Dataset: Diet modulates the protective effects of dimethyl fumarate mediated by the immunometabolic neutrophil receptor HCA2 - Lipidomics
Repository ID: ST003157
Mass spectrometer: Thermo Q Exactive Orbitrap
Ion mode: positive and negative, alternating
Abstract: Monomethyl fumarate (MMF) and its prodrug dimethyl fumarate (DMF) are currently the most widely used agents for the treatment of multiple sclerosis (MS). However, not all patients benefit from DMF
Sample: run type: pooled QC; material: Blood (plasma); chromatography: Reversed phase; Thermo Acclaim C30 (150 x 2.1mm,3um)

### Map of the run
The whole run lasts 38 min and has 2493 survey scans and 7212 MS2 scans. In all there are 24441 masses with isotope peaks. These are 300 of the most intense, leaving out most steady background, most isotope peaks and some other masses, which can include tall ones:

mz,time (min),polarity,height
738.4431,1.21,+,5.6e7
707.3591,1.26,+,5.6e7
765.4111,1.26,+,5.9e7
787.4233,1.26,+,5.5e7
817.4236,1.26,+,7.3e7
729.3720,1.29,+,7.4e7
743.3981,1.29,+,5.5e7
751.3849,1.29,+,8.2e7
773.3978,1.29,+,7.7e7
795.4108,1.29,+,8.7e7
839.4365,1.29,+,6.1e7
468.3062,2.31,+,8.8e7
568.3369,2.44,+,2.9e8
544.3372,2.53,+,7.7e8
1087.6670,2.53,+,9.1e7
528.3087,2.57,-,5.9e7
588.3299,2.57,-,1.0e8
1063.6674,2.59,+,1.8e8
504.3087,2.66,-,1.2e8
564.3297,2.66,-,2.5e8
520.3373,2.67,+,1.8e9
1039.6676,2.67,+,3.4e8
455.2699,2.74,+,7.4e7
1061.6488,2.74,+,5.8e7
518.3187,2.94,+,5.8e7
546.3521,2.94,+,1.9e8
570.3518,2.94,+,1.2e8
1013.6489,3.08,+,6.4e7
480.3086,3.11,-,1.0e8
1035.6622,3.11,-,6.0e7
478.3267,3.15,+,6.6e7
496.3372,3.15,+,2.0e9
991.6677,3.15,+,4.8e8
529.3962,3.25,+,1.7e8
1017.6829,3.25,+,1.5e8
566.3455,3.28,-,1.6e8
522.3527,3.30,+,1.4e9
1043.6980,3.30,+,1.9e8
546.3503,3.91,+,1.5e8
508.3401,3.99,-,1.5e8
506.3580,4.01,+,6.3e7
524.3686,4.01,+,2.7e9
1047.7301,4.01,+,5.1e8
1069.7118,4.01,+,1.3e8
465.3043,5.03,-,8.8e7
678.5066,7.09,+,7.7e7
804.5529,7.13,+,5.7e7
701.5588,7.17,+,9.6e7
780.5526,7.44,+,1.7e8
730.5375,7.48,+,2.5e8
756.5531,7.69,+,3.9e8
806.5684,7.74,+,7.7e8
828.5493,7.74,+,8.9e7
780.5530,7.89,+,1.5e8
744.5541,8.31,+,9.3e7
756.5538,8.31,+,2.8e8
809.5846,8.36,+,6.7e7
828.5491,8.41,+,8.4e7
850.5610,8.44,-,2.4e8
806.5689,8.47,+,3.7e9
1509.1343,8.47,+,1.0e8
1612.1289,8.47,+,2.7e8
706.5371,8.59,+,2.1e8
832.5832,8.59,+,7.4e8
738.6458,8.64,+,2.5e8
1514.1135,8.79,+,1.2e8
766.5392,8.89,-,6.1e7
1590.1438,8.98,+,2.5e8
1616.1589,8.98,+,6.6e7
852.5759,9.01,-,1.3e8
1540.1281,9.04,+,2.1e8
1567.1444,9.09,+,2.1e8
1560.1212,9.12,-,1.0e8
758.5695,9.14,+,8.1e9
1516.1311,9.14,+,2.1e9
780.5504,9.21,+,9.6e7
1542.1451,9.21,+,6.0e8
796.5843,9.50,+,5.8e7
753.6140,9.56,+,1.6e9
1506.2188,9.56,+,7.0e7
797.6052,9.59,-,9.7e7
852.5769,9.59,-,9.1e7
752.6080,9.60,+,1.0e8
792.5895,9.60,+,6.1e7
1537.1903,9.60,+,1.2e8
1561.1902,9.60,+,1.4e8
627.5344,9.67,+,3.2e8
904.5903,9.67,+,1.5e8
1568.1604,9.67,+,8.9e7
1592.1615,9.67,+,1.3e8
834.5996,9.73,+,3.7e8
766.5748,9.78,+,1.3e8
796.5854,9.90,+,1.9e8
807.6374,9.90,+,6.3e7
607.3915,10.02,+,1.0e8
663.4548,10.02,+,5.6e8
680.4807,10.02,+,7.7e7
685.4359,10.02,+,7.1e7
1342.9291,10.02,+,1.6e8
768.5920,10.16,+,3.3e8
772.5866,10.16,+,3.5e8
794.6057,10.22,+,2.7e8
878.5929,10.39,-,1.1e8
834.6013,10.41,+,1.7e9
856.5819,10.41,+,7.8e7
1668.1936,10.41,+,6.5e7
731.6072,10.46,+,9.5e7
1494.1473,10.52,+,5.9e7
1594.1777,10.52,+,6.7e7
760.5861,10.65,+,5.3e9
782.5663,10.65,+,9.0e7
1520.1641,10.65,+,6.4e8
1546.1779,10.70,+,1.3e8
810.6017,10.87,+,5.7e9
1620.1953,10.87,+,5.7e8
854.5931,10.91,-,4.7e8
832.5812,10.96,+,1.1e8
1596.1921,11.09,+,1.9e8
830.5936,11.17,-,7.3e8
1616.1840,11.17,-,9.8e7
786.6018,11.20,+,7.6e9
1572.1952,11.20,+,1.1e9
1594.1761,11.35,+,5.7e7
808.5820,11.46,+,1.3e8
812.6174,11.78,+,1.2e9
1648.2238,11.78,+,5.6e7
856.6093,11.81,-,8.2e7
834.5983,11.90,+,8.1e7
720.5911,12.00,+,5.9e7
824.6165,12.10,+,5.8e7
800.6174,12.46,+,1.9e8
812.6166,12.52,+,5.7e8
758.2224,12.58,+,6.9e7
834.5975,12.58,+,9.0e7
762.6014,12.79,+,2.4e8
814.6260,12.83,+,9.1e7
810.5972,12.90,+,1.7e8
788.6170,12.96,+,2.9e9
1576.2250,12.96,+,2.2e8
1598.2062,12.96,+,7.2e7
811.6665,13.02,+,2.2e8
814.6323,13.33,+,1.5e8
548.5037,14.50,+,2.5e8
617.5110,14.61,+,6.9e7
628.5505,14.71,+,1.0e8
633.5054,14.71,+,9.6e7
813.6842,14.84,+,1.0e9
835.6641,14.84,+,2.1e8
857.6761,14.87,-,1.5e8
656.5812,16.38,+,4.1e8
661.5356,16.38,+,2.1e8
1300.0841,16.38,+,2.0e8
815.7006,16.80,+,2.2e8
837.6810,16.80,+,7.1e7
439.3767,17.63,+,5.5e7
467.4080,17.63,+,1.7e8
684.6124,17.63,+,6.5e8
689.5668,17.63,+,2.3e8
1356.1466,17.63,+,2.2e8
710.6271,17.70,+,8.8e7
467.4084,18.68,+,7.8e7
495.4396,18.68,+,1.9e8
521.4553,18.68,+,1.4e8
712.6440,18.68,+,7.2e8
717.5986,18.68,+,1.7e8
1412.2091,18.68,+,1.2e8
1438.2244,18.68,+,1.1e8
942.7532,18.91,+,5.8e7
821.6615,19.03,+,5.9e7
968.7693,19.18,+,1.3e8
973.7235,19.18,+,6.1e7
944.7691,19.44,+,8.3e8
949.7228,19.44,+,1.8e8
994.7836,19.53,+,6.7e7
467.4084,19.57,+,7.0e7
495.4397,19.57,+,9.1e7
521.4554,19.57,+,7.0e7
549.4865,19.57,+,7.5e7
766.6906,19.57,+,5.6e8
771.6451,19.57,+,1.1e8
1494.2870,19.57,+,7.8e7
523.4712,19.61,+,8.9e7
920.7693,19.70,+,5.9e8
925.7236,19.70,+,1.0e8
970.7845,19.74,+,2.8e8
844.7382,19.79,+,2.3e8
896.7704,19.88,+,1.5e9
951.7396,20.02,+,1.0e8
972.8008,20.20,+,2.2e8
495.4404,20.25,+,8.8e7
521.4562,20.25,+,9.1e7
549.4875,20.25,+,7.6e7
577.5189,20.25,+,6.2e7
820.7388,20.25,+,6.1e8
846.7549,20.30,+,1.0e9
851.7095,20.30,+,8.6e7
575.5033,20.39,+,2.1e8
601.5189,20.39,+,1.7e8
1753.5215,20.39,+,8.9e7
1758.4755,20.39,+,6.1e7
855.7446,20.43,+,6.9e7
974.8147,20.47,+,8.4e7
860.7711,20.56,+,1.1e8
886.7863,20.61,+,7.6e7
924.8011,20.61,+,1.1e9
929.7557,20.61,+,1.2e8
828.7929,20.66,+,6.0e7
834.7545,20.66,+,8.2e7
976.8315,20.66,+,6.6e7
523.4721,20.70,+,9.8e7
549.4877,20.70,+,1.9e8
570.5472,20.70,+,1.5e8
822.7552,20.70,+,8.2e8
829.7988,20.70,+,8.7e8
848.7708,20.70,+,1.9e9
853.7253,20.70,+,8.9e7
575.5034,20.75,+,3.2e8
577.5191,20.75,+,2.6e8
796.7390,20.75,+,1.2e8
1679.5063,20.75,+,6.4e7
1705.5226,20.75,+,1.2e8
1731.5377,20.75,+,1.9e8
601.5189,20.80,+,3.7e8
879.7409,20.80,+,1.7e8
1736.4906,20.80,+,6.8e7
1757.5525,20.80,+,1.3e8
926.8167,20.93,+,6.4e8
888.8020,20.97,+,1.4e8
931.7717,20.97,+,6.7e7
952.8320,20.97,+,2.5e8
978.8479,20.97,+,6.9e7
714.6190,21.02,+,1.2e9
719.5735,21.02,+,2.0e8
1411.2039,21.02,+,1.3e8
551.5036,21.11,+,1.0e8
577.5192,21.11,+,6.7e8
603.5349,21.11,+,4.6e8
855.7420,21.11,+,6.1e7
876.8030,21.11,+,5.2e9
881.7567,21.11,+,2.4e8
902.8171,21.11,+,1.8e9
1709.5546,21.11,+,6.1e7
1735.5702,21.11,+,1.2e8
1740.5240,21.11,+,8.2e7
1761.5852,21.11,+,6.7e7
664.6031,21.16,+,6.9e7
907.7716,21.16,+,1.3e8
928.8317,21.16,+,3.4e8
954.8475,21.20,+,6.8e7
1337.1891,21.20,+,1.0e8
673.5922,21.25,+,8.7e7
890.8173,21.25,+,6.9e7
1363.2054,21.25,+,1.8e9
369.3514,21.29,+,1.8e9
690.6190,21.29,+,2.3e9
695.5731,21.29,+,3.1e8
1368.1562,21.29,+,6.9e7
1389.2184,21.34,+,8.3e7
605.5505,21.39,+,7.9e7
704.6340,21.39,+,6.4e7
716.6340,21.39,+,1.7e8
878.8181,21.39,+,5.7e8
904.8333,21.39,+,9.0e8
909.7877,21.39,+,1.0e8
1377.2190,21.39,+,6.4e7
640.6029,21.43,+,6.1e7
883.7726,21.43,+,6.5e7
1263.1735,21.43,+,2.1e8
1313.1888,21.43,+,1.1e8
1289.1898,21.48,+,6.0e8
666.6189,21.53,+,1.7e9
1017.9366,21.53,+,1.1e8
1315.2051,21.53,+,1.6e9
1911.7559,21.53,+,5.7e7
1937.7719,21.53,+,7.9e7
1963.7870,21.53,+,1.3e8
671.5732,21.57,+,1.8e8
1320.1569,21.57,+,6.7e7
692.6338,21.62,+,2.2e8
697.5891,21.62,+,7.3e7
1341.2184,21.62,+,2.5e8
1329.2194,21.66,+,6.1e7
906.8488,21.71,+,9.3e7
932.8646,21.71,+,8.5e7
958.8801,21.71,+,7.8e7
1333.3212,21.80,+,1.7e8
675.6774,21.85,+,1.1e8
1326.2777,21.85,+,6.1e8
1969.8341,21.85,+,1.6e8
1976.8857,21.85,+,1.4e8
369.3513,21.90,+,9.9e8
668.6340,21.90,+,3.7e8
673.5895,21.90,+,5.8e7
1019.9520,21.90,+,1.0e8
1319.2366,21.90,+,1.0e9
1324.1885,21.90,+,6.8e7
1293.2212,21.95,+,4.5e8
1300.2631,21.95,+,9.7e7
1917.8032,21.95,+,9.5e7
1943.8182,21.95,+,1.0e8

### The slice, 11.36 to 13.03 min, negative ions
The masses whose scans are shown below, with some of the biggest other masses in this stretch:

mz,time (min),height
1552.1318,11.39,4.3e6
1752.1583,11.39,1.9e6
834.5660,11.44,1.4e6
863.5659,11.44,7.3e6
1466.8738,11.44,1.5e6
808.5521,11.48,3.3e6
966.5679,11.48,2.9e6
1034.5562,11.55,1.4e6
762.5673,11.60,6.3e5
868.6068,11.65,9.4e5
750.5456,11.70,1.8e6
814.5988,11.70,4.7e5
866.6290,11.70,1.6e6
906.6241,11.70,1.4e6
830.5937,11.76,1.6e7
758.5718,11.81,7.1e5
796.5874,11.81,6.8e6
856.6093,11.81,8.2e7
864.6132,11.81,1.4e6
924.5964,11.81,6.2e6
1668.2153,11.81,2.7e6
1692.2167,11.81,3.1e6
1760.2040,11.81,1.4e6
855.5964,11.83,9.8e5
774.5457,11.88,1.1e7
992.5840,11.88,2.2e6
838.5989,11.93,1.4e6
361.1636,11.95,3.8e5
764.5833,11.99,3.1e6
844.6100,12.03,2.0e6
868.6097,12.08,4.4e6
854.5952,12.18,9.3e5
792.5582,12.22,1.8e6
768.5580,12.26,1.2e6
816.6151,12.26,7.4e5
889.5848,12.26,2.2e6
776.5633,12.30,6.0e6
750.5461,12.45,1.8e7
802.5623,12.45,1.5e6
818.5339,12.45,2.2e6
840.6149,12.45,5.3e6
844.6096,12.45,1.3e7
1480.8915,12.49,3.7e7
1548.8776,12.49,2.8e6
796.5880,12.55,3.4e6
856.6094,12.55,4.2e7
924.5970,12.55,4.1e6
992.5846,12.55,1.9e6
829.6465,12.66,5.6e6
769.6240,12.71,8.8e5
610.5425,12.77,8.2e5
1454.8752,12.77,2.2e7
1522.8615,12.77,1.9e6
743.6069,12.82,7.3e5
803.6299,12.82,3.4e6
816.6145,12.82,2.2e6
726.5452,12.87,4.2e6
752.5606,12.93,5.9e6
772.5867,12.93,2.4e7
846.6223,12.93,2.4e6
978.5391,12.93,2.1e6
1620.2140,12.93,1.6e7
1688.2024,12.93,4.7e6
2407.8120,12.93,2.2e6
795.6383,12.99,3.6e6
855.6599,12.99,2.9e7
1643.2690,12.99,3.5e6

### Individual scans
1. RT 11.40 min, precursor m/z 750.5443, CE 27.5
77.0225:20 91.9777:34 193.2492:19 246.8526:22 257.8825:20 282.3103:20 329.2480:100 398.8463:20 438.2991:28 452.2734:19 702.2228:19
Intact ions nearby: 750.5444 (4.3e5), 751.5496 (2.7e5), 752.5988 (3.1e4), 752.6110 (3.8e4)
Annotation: Tentative composition C43H77NO7P-.

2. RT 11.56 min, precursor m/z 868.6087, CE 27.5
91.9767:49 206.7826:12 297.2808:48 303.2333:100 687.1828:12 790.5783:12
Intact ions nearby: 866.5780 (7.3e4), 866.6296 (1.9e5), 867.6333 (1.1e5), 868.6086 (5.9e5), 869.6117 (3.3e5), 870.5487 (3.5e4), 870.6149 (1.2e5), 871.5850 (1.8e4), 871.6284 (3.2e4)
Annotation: Likely formula C47H86NO8P ([M+HCOO]-, ion C48H87NO10P-). Class: Glycerophospholipids.
Fragment ions:
  m/z 297.2808 C19H37O2-
  m/z 303.2333 C20H31O2-
  m/z 790.5783 C46H81NO7P-

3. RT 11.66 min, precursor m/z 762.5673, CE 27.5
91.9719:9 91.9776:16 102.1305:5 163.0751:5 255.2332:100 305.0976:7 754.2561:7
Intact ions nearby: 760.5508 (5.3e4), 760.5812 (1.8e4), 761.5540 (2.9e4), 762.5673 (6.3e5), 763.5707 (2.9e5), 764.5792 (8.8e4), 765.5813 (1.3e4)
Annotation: Likely formula C40H80NO7P ([M+HCOO]-, ion C41H81NO9P-). Class: Glycerophospholipids. A better scan would help confirm this.
Fragment ions:
  m/z 255.2332 C16H31O2-

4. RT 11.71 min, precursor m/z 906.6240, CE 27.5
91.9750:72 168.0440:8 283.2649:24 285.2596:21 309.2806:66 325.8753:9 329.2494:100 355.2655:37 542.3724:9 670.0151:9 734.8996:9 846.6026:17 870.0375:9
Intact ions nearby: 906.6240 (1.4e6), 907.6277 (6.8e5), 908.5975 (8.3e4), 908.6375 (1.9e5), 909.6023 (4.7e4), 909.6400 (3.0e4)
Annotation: PC 42:6, C50H88NO8P, [M+HCOO]-; phosphatidylcholine by its class-specific fragments.
Fragment ions:
  m/z 168.0440 C4H11NO4P-
  m/z 283.2649 C18H35O2-
  m/z 285.2596 C21H33-
  m/z 309.2806 C20H37O2-
  m/z 329.2494 C22H33O2-
  m/z 846.6026 C49H85NO8P-

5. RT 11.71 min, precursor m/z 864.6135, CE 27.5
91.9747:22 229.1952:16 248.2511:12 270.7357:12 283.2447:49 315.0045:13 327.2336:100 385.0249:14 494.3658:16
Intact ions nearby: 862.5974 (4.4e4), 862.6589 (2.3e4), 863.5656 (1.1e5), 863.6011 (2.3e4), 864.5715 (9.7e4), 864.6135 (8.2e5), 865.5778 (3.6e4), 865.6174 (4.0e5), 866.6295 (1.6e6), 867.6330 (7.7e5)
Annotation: Tentatively the lipid PC O-40:6 (C48H86NO7P, [M+HCOO]-).
Fragment ions:
  m/z 283.2447 C21H31-

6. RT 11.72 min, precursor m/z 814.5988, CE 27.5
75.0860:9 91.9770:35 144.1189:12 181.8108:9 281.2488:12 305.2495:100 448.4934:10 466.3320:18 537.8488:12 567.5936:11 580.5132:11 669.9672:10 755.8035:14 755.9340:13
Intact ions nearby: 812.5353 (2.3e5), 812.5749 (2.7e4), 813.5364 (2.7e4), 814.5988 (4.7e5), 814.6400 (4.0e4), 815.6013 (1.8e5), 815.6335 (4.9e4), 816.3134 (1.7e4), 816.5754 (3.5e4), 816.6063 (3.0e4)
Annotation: Likely formula C44H84NO7P ([M+HCOO]-, ion C45H85NO9P-).
Fragment ions:
  m/z 281.2488 C18H33O2-
  m/z 305.2495 C20H33O2-
  m/z 448.4934 C31H62N-
  m/z 466.3320 C23H49NO6P-
  m/z 567.5936 C41H75-
  m/z 580.5132 C32H71NO5P-

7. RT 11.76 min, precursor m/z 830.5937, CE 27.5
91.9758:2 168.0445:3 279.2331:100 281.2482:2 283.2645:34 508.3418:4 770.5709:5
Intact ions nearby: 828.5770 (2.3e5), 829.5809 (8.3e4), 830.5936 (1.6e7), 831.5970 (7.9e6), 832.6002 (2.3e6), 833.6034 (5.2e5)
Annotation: [M+HCOO]- of PC 18:0_18:2, C44H84NO8P (rule-based lipid annotation).
Fragment ions:
  m/z 279.2331 C18H31O2-
  m/z 283.2645 C18H35O2-
  m/z 770.5709 C43H81NO8P-

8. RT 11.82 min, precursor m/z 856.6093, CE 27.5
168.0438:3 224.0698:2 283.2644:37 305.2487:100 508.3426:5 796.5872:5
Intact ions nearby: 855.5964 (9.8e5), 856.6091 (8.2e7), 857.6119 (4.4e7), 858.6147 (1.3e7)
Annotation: PC 18:0_20:3, C46H86NO8P, [M+HCOO]-; phosphatidylcholine by its class-specific fragments.
Fragment ions:
  m/z 283.2644 C18H35O2-
  m/z 305.2487 C20H33O2-
  m/z 508.3426 C25H51NO7P-
  m/z 796.5872 C45H83NO8P-

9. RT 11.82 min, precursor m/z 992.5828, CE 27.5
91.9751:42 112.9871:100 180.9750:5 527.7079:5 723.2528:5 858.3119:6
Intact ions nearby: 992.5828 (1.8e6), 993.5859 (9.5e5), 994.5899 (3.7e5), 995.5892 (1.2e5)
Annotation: Tentative composition C51H88NNaO14P-. This ion alone may not settle the call.
Fragment ions:
  m/z 112.9871 C2H2NaO4-

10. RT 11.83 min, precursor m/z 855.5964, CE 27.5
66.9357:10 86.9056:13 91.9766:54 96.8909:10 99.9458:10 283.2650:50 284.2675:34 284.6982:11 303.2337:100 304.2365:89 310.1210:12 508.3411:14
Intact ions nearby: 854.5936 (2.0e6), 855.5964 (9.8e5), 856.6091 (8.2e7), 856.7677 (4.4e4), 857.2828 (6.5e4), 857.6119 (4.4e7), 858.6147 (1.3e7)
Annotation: Probably PC 38:4, C46H84NO8P, as [M+HCOO]-. What was isolated is the M+1 isotope of that ion.

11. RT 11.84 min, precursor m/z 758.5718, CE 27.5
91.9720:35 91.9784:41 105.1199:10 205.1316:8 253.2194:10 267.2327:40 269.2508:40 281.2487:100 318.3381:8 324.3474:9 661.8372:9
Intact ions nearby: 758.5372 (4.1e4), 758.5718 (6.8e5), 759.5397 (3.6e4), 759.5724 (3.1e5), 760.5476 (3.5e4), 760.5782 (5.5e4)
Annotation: Likely formula C42H82NO8P ([M-H]-, ion C42H81NO8P-).
Fragment ions:
  m/z 253.2194 C16H29O2-
  m/z 267.2327 C17H31O2-
  m/z 269.2508 C17H33O2-
  m/z 281.2487 C18H33O2-

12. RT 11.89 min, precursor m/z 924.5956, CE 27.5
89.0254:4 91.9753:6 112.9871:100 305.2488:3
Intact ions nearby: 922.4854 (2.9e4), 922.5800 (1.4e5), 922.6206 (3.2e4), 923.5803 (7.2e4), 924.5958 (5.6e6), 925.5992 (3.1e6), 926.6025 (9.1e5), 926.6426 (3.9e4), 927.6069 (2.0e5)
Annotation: Appears at about the same time as scan 8, and the two masses fit one molecule, C46H86NO8P, as [M+HCOO]- there and [M+HCOO+HCOONa]- here. Going by this scan only: Tentative composition C50H87NO12P-. A better scan would help confirm this.

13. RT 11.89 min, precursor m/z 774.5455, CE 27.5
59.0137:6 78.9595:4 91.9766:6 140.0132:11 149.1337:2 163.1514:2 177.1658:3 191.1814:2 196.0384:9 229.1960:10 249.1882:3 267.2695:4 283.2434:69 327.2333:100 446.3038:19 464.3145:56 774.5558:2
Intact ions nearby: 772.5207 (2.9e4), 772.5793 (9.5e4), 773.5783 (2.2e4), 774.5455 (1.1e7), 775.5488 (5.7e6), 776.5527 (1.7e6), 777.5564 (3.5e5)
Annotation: Tentatively the lipid PE O-40:7 (C45H78NO7P, [M-H]-).
Fragment ions:
  m/z 59.0137 C2H3O2-
  m/z 78.9595 O3P-
  m/z 140.0132 C2H7NO4P-
  m/z 196.0384 C5H11NO5P-
  m/z 229.1960 C17H25-
  m/z 283.2434 C21H31-
  m/z 446.3038 C23H45NO5P-
  m/z 464.3145 C23H47NO6P-
  m/z 774.5558 C45H77NO7P- (precursor)

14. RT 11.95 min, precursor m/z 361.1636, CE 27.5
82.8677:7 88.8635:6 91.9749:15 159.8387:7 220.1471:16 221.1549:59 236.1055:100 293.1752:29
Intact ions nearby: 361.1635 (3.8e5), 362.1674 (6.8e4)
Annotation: Formula candidates: C20H25O6-, score 0.52. If right, neutral C20H26O6, [M-H]-. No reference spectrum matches.

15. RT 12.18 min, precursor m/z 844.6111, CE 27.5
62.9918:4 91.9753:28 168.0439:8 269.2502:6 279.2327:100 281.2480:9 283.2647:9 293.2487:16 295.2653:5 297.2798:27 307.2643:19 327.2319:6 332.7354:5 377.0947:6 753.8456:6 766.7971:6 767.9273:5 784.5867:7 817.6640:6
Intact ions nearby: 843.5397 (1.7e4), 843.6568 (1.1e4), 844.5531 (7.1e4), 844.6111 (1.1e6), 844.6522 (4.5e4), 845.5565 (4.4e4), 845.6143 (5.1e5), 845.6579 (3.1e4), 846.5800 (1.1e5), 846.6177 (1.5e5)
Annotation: PC 37:2, C45H86NO8P, [M+HCOO]-; phosphatidylcholine by its class-specific fragments.
Fragment ions:
  m/z 168.0439 C4H11NO4P-
  m/z 269.2502 C17H33O2-
  m/z 279.2327 C18H31O2-
  m/z 281.2480 C18H33O2-
  m/z 283.2647 C18H35O2-
  m/z 293.2487 C19H33O2-
  m/z 295.2653 C19H35O2-
  m/z 297.2798 C19H37O2-
  m/z 307.2643 C20H35O2-
  m/z 784.5867 C44H83NO8P-

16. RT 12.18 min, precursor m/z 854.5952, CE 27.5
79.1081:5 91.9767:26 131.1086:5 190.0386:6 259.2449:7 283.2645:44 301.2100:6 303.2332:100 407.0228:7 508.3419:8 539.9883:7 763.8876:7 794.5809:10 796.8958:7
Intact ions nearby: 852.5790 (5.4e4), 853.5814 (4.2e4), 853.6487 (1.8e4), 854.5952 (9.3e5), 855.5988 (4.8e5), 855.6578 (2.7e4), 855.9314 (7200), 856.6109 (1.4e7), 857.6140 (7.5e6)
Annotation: Lipid: PC 18:0_20:4 (C46H84NO8P, [M+HCOO]-).
Fragment ions:
  m/z 131.1086 C7H15O2-
  m/z 259.2449 C19H31-
  m/z 283.2645 C18H35O2-
  m/z 303.2332 C20H31O2-
  m/z 508.3419 C25H51NO7P-

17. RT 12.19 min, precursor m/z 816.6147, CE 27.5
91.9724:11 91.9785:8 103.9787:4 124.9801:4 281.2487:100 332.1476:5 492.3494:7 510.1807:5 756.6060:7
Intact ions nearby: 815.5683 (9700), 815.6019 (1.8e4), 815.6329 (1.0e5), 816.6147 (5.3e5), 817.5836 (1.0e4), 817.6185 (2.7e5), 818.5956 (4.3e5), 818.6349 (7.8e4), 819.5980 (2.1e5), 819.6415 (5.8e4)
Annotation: Likely formula C44H86NO7P ([M+HCOO]-, ion C45H87NO9P-). Class: Glycerophospholipids.
Fragment ions:
  m/z 281.2487 C18H33O2-
  m/z 492.3494 C25H51NO6P-

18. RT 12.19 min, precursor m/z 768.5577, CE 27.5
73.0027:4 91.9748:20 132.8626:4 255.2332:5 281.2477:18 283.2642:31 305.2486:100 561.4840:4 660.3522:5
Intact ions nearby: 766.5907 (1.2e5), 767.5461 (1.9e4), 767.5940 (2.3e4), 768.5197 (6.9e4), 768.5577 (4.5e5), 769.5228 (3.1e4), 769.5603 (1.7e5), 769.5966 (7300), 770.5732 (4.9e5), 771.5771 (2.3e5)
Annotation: Likely formula C43H80NO8P ([M-H]-, ion C43H79NO8P-). Class: Glycerophospholipids.
Fragment ions:
  m/z 255.2332 C16H31O2-
  m/z 281.2477 C18H33O2-
  m/z 283.2642 C18H35O2-
  m/z 305.2486 C20H33O2-

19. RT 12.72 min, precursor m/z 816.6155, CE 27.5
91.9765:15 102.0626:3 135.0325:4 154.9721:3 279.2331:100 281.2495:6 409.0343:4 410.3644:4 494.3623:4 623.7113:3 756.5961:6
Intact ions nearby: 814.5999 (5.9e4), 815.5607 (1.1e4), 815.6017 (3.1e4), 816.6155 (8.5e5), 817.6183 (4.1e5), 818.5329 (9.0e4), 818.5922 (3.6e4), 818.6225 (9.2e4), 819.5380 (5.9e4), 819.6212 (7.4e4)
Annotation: Likely formula C44H86NO7P ([M+HCOO]-, ion C45H87NO9P-). Class: Glycerophospholipids.
Fragment ions:
  m/z 279.2331 C18H31O2-
  m/z 281.2495 C18H33O2-
  m/z 410.3644 C25H48NO3-
  m/z 756.5961 C43H83NO7P-

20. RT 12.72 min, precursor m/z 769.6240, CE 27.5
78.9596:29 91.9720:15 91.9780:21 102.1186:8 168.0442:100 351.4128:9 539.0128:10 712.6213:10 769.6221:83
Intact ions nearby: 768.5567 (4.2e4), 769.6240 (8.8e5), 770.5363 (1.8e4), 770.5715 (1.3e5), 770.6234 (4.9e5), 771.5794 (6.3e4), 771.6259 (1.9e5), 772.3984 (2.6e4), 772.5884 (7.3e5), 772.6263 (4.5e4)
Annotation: Tentatively the lipid SM 39:2;O2 (C44H87N2O6P, [M-H]-).
Fragment ions:
  m/z 78.9596 O3P-
  m/z 168.0442 C4H11NO4P-
  m/z 769.6221 C44H86N2O6P- (precursor)

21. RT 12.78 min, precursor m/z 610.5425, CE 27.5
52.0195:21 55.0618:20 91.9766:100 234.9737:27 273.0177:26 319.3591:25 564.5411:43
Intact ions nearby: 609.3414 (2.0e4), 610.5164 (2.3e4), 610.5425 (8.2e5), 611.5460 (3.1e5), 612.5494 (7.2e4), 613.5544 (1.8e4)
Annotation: Tentative composition C37H72NO5-. Class: Sphingolipids.
Fragment ions:
  m/z 52.0195 C3H2N-
  m/z 564.5411 C36H70NO3-

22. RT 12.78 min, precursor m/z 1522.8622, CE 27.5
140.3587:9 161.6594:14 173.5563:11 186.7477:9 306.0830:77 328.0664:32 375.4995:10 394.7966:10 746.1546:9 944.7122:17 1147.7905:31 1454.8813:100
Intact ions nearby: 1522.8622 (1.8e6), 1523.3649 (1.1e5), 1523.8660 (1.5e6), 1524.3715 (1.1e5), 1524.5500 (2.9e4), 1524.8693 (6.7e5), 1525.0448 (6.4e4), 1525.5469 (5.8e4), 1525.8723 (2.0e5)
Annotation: Tentatively CCCCCCCCCCCCCC=CC(O)C(COC1OC(CO)C(OC2OC(CO)C(OC3OC(CO)C(O)C(O)C3NC(C)=O)C(OC3(C(=O)O)CC(O)C(NC(=O)CO)C(C(O)C(O)CO)O3)C2O)C(O)C1O)NC(=O)CCCCCCCCCCCCCCCCCCCCC or a related isomer (C71H129N3O27, [M-H+HCOONa]-). Class: Sphingolipids. This ion alone may not settle the call.

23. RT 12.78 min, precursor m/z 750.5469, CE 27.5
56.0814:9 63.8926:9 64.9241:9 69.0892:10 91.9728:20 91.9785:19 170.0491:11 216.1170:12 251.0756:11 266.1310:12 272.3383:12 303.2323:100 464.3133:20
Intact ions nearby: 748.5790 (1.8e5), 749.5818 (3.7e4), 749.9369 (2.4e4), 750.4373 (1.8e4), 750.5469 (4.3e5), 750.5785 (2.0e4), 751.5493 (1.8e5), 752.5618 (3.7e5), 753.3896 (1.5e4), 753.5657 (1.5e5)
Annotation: Likely formula C43H78NO7P ([M-H]-, ion C43H77NO7P-). Class: Glycerophospholipids.
Fragment ions:
  m/z 303.2323 C20H31O2-
  m/z 464.3133 C23H47NO6P-

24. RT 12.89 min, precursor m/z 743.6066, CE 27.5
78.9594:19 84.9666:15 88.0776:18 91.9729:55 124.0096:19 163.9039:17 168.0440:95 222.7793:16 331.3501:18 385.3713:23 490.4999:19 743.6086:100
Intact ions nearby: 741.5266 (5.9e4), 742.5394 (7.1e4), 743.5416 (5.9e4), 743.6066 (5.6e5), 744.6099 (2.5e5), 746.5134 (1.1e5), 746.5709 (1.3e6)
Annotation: Probably SM 37:1;O2, C42H85N2O6P, as [M-H]-.
Fragment ions:
  m/z 78.9594 O3P-
  m/z 88.0776 C4H10NO-
  m/z 168.0440 C4H11NO4P-
  m/z 490.4999 C33H64NO-
  m/z 743.6086 C42H84N2O6P- (precursor)

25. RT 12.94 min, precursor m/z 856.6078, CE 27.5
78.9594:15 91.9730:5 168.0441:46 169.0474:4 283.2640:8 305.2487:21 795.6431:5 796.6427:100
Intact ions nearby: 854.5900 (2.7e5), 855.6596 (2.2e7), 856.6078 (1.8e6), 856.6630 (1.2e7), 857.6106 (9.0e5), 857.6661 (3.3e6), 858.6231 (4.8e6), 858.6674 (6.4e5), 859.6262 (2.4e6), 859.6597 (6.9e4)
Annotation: Tentative composition C47H87NO10P-. Some main peaks are unassigned, so the spectrum may be mixed. The spectrum may be mixed.

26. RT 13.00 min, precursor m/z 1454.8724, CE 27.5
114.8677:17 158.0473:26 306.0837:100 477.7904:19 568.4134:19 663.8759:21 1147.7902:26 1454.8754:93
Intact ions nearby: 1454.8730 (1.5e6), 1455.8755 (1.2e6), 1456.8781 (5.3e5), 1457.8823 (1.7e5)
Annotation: This mass peaks at the same time as that of scan 22, and together they fit one molecule, C71H129N3O27, as [M-H+HCOONa]- there and [M-H]- here. Tentatively CCCCCCCCCCCCCC=CC(O)C(COC1OC(CO)C(OC2OC(CO)C(OC3OC(CO)C(O)C(O)C3NC(C)=O)C(OC3(C(=O)O)CC(O)C(NC(=O)CO)C(C(O)C(O)CO)O3)C2O)C(O)C1O)NC(=O)CCCCCCCCCCCCCCCCCCCCC or a related isomer (C71H129N3O27, [M-H]-). Class: Sphingolipids. A better scan would help confirm this.
Chance of each structure for C71H129N3O27 [M-H]-:
  CCCCCCCCCCCCCC=CC(O)C(COC1OC(CO)C(OC2OC(CO)C(OC3OC(CO)C(O)C(O)C3NC(C)=O)C(OC3(C(=O)O)CC(O)C(NC(=O)CO)C(C(O)C(O)CO)O3)C2O)C(O)C1O)NC(=O)CCCCCCCCCCCCCCCCCCCCC 12%
  other 88%
Fragment ions:
  m/z 158.0473 C6H8NO4-
  m/z 306.0837 C11H16NO9-
  m/z 1454.8754 C71H128N3O27- (precursor)

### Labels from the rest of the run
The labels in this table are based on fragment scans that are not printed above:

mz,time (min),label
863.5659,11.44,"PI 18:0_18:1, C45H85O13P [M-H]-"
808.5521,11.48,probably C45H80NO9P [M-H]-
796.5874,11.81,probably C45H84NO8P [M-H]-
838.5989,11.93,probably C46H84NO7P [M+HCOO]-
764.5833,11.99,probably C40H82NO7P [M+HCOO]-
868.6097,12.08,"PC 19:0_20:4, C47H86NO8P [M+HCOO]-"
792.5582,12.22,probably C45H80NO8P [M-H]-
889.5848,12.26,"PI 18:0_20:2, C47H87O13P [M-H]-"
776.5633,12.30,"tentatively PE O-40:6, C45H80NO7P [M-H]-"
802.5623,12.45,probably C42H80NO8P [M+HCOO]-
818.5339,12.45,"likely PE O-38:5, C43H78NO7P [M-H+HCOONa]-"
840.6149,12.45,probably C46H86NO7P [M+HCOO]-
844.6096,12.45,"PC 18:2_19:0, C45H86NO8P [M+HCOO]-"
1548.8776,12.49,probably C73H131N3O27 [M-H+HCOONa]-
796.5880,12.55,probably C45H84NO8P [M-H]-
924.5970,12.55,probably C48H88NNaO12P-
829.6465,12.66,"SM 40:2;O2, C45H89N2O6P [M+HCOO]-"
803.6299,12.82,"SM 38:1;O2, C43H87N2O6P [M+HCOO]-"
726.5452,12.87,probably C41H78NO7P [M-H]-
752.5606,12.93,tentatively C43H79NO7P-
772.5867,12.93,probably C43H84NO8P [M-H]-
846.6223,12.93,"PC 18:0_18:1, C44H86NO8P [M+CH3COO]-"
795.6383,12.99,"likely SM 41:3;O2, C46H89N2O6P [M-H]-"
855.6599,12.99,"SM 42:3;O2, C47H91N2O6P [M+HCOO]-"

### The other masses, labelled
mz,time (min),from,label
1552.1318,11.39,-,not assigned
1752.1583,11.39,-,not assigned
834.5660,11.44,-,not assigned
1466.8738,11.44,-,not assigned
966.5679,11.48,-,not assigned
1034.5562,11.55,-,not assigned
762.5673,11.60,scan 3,probably C40H80NO7P [M+HCOO]-
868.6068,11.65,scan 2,probably C47H86NO8P [M+HCOO]-
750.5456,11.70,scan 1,tentatively C43H77NO7P-
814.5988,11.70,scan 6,probably C44H84NO7P [M+HCOO]-
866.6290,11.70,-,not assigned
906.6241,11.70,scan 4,"PC 42:6, C50H88NO8P [M+HCOO]-"
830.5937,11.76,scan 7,"PC 18:0_18:2, C44H84NO8P [M+HCOO]-"
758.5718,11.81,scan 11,probably C42H82NO8P [M-H]-
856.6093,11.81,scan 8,"PC 18:0_20:3, C46H86NO8P [M+HCOO]-"
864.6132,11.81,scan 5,"tentatively PC O-40:6, C48H86NO7P [M+HCOO]-"
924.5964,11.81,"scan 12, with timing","tentatively C50H87NO12P-, though it may just be [M+HCOO+HCOONa]- of the molecule that gives 856.6093 (PC 18:0_20:3)"
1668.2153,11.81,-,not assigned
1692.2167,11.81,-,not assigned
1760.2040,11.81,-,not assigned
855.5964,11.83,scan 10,perhaps an isotope peak of C47H85NO10P-
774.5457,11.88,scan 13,"tentatively PE O-40:7, C45H78NO7P [M-H]-"
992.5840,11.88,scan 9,tentatively C51H88NNaO14P-
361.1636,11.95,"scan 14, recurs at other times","not assigned (perhaps background, or a peak's tail)"
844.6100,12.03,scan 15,"PC 37:2, C45H86NO8P [M+HCOO]-"
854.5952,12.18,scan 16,"PC 18:0_20:4, C46H84NO8P [M+HCOO]-"
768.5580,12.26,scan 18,probably C43H80NO8P [M-H]-
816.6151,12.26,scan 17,probably C44H86NO7P [M+HCOO]-
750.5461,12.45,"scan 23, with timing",probably [M-H]- of the molecule that gives 818.5339 (likely PE O-38:5)
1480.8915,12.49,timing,probably [M-H]- of the molecule that gives 1548.8776 (C73H131N3O27)
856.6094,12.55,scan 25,tentatively C47H87NO10P- (the spectrum may be mixed)
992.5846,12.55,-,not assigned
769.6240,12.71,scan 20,"tentatively SM 39:2;O2, C44H87N2O6P [M-H]-"
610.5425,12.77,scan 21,tentatively C37H72NO5-
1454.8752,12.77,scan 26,"tentatively CCCCCCCCCCCCCC=CC(O)C(COC1OC(CO)C(OC2OC(CO)C(OC3OC(CO)C(O)C(O)C3NC(C)=O)C(OC3(C(=O)O)CC(O)C(NC(=O)CO)C(C(O)C(O)CO)O3)C2O)C(O)C1O)NC(=O)CCCCCCCCCCCCCCCCCCCCC or an isomer, C71H129N3O27 [M-H]-"
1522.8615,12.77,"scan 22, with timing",probably [M-H+HCOONa]- of the molecule that gives 1454.8752 (C71H129N3O27)
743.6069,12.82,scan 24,"likely SM 37:1;O2, C42H85N2O6P [M-H]-"
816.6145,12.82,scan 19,probably C44H86NO7P [M+HCOO]-
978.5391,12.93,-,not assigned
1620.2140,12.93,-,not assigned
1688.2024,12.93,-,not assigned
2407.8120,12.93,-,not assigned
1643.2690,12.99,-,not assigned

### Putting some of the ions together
- At 12.45 min, 2 masses probably come from one molecule, likely PE O-38:5 (C43H78NO7P): 818.5339 [M-H+HCOONa]- and 750.5461 [M-H]-.
- At 12.49 min, 2 masses probably come from one molecule, C73H131N3O27: 1548.8776 [M-H+HCOONa]- and 1480.8915 [M-H]-.
- At 12.77 min, 2 masses probably come from one molecule, tentatively CCCCCCCCCCCCCC=CC(O)C(COC1OC(CO)C(OC2OC(CO)C(OC3OC(CO)C(O)C(O)C3NC(C)=O)C(OC3(C(=O)O)CC(O)C(NC(=O)CO)C(C(O)C(O)CO)O3)C2O)C(O)C1O)NC(=O)CCCCCCCCCCCCCCCCCCCCC or an isomer (C71H129N3O27): 1454.8752 [M-H]- and 1522.8615 [M-H+HCOONa]-.